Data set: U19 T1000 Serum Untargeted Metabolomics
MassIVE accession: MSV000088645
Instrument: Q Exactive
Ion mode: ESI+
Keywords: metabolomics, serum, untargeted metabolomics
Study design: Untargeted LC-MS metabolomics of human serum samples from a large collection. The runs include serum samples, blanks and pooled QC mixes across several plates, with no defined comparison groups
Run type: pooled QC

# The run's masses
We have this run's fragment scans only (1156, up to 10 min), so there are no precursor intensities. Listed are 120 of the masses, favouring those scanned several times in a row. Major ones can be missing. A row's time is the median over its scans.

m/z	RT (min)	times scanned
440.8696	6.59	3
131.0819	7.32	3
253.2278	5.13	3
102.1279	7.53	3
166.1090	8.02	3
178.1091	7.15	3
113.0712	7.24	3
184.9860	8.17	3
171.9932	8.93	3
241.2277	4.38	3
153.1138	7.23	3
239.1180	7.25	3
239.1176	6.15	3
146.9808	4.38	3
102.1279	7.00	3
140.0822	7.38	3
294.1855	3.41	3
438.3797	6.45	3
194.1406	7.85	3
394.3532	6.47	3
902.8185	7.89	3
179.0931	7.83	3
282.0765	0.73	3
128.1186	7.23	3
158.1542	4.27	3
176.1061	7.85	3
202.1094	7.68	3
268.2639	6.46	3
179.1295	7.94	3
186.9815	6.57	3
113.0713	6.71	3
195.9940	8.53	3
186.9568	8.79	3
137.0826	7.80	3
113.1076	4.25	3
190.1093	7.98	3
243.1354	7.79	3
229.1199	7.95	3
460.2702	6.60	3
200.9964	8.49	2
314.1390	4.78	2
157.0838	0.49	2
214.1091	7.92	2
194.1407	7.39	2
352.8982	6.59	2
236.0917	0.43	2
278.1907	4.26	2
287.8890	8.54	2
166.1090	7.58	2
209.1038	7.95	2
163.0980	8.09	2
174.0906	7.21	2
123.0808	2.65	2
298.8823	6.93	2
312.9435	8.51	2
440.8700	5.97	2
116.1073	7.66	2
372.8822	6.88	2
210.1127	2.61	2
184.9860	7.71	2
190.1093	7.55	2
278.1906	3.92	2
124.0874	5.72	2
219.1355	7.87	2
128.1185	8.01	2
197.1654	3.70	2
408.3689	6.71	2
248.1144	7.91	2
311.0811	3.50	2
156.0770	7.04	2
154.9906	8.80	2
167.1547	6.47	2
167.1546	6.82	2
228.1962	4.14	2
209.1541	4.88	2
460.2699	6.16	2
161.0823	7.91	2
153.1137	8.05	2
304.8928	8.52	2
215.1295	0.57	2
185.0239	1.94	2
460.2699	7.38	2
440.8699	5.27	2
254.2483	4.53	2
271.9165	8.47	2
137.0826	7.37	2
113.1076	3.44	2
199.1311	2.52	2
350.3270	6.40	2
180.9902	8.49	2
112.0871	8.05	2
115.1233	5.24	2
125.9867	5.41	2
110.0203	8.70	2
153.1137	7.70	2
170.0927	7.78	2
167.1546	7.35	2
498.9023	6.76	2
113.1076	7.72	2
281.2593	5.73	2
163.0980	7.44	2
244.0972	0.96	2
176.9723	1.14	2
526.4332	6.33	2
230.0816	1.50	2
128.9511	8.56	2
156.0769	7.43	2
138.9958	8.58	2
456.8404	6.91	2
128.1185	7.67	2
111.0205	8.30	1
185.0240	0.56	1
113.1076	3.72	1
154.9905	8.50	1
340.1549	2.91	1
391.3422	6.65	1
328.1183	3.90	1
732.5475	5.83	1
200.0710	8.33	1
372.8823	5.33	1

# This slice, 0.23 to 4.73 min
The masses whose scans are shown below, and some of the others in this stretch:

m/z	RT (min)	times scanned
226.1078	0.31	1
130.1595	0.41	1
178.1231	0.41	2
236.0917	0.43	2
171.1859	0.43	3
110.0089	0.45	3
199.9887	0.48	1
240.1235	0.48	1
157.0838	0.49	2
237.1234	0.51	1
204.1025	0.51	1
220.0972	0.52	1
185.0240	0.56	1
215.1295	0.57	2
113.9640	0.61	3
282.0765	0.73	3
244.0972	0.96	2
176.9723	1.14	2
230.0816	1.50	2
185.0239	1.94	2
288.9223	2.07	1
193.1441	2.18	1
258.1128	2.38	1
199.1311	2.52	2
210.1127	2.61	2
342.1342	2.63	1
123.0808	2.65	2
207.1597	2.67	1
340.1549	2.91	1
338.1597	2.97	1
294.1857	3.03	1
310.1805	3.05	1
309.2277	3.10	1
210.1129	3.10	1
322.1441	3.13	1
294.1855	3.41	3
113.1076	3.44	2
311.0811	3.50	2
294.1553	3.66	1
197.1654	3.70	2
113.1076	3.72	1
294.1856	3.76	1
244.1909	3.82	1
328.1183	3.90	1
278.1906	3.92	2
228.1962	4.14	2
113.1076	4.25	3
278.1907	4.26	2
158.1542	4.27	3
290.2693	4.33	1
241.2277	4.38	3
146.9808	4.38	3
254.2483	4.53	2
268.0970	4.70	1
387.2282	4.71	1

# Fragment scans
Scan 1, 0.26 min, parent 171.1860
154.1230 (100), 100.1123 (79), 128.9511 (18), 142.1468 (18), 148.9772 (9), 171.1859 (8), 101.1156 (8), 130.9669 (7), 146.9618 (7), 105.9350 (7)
C10H23N2+; most likely C10H22N2 as [M+H]+. No structure assigned. Much of the strong signal is not assigned to this ion.

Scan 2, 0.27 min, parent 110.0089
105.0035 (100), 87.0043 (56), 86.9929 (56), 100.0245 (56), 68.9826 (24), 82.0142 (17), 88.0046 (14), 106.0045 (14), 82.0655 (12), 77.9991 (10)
Probably not a sample metabolite as such: magnesium adduct ion, MgC3H4NO2+.

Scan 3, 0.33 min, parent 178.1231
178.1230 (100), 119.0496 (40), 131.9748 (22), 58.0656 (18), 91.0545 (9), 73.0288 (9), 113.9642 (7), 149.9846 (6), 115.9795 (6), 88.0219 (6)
Ion formula C11H16NO+; adduct and structure open.

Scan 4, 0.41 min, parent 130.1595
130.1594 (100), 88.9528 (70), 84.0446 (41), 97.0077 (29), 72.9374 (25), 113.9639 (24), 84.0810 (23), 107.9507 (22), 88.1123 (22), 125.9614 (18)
Ion formula probably C8H20N+. This scan alone may not settle the call. Much of the strong signal is not assigned to this ion.

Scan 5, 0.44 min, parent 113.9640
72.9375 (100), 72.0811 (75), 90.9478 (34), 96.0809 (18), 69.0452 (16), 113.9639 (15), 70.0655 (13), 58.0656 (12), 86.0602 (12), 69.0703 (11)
Probably not a sample metabolite as such: iron adduct ion, FeC2H4NO+. This scan alone may not settle the call.

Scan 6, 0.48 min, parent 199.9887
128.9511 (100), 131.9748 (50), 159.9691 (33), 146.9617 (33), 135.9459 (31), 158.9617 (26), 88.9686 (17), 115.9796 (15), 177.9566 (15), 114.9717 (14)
Likely inorganic or metal-containing ion.

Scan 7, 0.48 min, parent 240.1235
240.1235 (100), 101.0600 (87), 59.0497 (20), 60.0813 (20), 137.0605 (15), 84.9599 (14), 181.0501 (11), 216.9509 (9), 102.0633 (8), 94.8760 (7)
Ion formula C12H18NO4+; adduct and structure open. This scan alone may not settle the call.
Annotated peaks:
m/z 59.0497 C3H7O+
m/z 60.0813 C3H10N+
m/z 101.0600 C5H9O2+
m/z 137.0605 C8H9O2+
m/z 181.0501 C9H9O4+
m/z 240.1235 precursor

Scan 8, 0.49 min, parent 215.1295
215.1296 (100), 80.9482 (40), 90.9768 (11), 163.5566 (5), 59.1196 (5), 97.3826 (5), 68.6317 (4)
Likely inorganic or metal-containing ion.

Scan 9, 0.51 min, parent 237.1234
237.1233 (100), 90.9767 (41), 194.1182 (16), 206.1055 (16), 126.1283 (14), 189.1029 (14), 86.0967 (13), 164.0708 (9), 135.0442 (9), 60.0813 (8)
Ion formula probably C12H17N2O3+. This ion alone may not settle the call.
Annotated peaks:
m/z 60.0813 C3H10N+
m/z 86.0967 C5H12N+
m/z 135.0442 C8H7O2+
m/z 164.0708 C9H10NO2+
m/z 189.1029 C11H13N2O+
m/z 194.1182 C11H16NO2+
m/z 206.1055 C11H14N2O2+•
m/z 237.1233 precursor

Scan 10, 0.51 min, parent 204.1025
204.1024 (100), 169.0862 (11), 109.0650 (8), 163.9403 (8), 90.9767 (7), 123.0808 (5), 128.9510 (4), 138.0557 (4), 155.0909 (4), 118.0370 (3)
Ion formula probably C12H14NO2+. This scan alone may not settle the call.

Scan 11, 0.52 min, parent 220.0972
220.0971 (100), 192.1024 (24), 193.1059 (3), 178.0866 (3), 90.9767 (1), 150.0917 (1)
Ion formula probably C12H14NO3+.
Annotated peaks:
m/z 178.0866 C10H12NO2+
m/z 192.1024 C11H14NO2+
m/z 220.0971 precursor

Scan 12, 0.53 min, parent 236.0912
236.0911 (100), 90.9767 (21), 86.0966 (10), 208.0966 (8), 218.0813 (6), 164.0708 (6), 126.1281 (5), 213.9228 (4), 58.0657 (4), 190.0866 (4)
Neutral losses: H2O to 218.0813, CO to 208.0966, CH2O2 to 190.0866. Small ions: 86.0966 C5H12N+, 58.0657 C3H8N+.

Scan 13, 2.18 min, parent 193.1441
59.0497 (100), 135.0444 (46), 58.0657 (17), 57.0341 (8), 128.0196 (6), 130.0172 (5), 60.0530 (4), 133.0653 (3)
C9H21O4+; most likely C9H20O4 as [M+H]+. No structure assigned. Likely class: Organooxygen compounds.
Chance of each structure for C9H20O4 [M+H]+:
34% 2-[2-(2-hydroxypropoxy)propoxy]propan-1-ol, CC(O)COC(C)COC(C)CO
28% 3-[3-(3-hydroxypropoxy)propoxy]propan-1-ol, OCCCOCCCOCCCO
5% 1-[2-(2-hydroxypropoxy)propoxy]propan-2-ol, CC(O)COCC(C)OCC(C)O
33% not listed
Annotated peaks:
m/z 57.0341 C3H5O+
m/z 59.0497 C3H7O+

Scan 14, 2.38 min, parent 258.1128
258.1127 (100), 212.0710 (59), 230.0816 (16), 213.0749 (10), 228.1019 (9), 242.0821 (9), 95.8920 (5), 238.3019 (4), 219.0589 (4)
C15H16NO3+; most likely C15H15NO3 as [M+H]+. No structure assigned.
Annotated peaks:
m/z 212.0710 C13H10NO2+
m/z 228.1019 C14H14NO2+
m/z 230.0816 C13H12NO3+
m/z 242.0821 C14H12NO3+
m/z 258.1127 precursor

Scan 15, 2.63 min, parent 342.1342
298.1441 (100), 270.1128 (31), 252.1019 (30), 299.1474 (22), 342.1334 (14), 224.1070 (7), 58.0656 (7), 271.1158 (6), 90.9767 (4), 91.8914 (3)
The ion is best explained as C19H20NO5+.
Annotated peaks:
m/z 58.0656 C3H8N+
m/z 224.1070 C15H14NO+
m/z 252.1019 C16H14NO2+
m/z 270.1128 C16H16NO3+
m/z 298.1441 C18H20NO3+
m/z 342.1334 precursor

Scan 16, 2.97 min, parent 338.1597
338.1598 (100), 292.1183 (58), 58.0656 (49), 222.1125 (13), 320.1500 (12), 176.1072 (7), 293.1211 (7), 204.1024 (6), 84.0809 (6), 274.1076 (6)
Formula only (level 4): ion C17H24NO6+; adduct uncertain.
Annotated peaks:
m/z 58.0656 C3H8N+
m/z 84.0809 C5H10N+
m/z 176.1072 C11H14NO+
m/z 204.1024 C12H14NO2+
m/z 222.1125 C12H16NO3+
m/z 274.1076 C15H16NO4+
m/z 292.1183 C15H18NO5+
m/z 320.1500 C17H22NO5+
m/z 338.1598 precursor

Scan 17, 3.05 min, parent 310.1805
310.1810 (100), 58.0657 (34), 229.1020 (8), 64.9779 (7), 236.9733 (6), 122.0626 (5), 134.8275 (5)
Ion formula C20H24NO2+; adduct and structure open.
Annotated peaks:
m/z 58.0657 C3H8N+
m/z 229.1020 C18H13+
m/z 310.1810 precursor

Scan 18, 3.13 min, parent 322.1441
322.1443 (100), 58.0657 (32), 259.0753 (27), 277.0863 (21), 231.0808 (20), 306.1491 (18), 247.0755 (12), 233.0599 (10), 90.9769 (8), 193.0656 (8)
Ion formula probably C20H20NO3+.
Annotated peaks:
m/z 58.0657 C3H8N+
m/z 193.0656 C14H9O+
m/z 231.0808 C17H11O+
m/z 233.0599 C16H9O2+
m/z 247.0755 C17H11O2+
m/z 259.0753 C18H11O2+
m/z 277.0863 C18H13O3+
m/z 322.1443 precursor

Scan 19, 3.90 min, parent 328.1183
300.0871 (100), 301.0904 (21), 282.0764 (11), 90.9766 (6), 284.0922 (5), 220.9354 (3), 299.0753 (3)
C18H18NO5+; most likely C18H17NO5 as [M+H]+. No structure assigned.
Annotated peaks:
m/z 282.0764 C16H12NO4+
m/z 284.0922 C16H14NO4+
m/z 300.0871 C16H14NO5+

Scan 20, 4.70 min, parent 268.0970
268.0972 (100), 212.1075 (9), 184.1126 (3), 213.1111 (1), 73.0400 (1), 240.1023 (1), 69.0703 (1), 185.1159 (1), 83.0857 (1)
Ion formula probably C16H14NO3+. Possibly formed in the source.
Annotated peaks:
m/z 184.1126 C13H14N+
m/z 212.1075 C14H14NO+
m/z 240.1023 C15H14NO2+
m/z 268.0972 precursor

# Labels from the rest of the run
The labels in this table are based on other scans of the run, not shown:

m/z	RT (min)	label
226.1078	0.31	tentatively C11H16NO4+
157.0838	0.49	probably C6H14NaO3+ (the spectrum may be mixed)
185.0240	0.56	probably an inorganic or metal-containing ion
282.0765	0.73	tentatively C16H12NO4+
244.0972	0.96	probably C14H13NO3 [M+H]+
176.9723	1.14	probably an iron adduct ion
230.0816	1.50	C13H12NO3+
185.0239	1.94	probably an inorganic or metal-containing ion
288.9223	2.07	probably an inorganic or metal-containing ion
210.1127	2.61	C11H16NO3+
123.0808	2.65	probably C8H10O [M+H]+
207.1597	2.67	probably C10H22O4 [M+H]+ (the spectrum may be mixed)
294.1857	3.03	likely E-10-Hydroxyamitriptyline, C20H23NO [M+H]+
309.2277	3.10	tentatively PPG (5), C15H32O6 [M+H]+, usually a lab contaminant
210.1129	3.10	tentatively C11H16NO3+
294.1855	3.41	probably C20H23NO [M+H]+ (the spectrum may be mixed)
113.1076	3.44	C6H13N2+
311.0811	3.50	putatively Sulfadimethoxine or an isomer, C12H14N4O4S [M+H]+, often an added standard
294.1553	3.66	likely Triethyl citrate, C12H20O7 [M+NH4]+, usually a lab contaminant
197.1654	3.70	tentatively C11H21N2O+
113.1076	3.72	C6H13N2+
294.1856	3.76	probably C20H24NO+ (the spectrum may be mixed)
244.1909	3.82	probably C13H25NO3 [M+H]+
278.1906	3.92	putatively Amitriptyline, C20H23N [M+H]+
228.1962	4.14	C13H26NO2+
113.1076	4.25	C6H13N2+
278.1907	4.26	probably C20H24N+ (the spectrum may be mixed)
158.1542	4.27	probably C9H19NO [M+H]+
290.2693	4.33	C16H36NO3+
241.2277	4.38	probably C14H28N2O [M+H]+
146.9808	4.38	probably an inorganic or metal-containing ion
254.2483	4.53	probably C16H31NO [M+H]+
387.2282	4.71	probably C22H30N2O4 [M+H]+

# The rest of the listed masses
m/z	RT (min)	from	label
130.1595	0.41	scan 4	tentatively C8H20N+ (the spectrum may be mixed)
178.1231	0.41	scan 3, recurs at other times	probably C11H16NO+ (perhaps background, or a peak's tail)
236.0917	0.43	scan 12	unlabelled
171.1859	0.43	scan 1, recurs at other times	probably C10H22N2 [M+H]+ (the spectrum may be mixed) (perhaps background, or a peak's tail)
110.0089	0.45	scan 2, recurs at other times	probably a magnesium adduct ion (perhaps background, or a peak's tail)
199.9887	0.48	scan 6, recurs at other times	probably an inorganic or metal-containing ion (perhaps background, or a peak's tail)
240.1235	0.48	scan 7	probably C12H18NO4+
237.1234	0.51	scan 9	tentatively C12H17N2O3+
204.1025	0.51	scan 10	tentatively C12H14NO2+
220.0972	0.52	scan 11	tentatively C12H14NO3+
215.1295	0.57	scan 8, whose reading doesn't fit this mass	unlabelled
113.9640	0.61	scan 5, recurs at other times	probably an iron adduct ion (perhaps background, or a peak's tail)
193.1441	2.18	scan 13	probably C9H20O4 [M+H]+
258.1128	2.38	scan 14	probably C15H15NO3 [M+H]+
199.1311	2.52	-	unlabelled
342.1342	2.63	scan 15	C19H20NO5+
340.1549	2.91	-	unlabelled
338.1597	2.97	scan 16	C17H24NO6+
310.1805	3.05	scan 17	C20H24NO2+
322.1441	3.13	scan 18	tentatively C20H20NO3+
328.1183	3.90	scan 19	probably C18H17NO5 [M+H]+
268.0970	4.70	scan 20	tentatively C16H14NO3+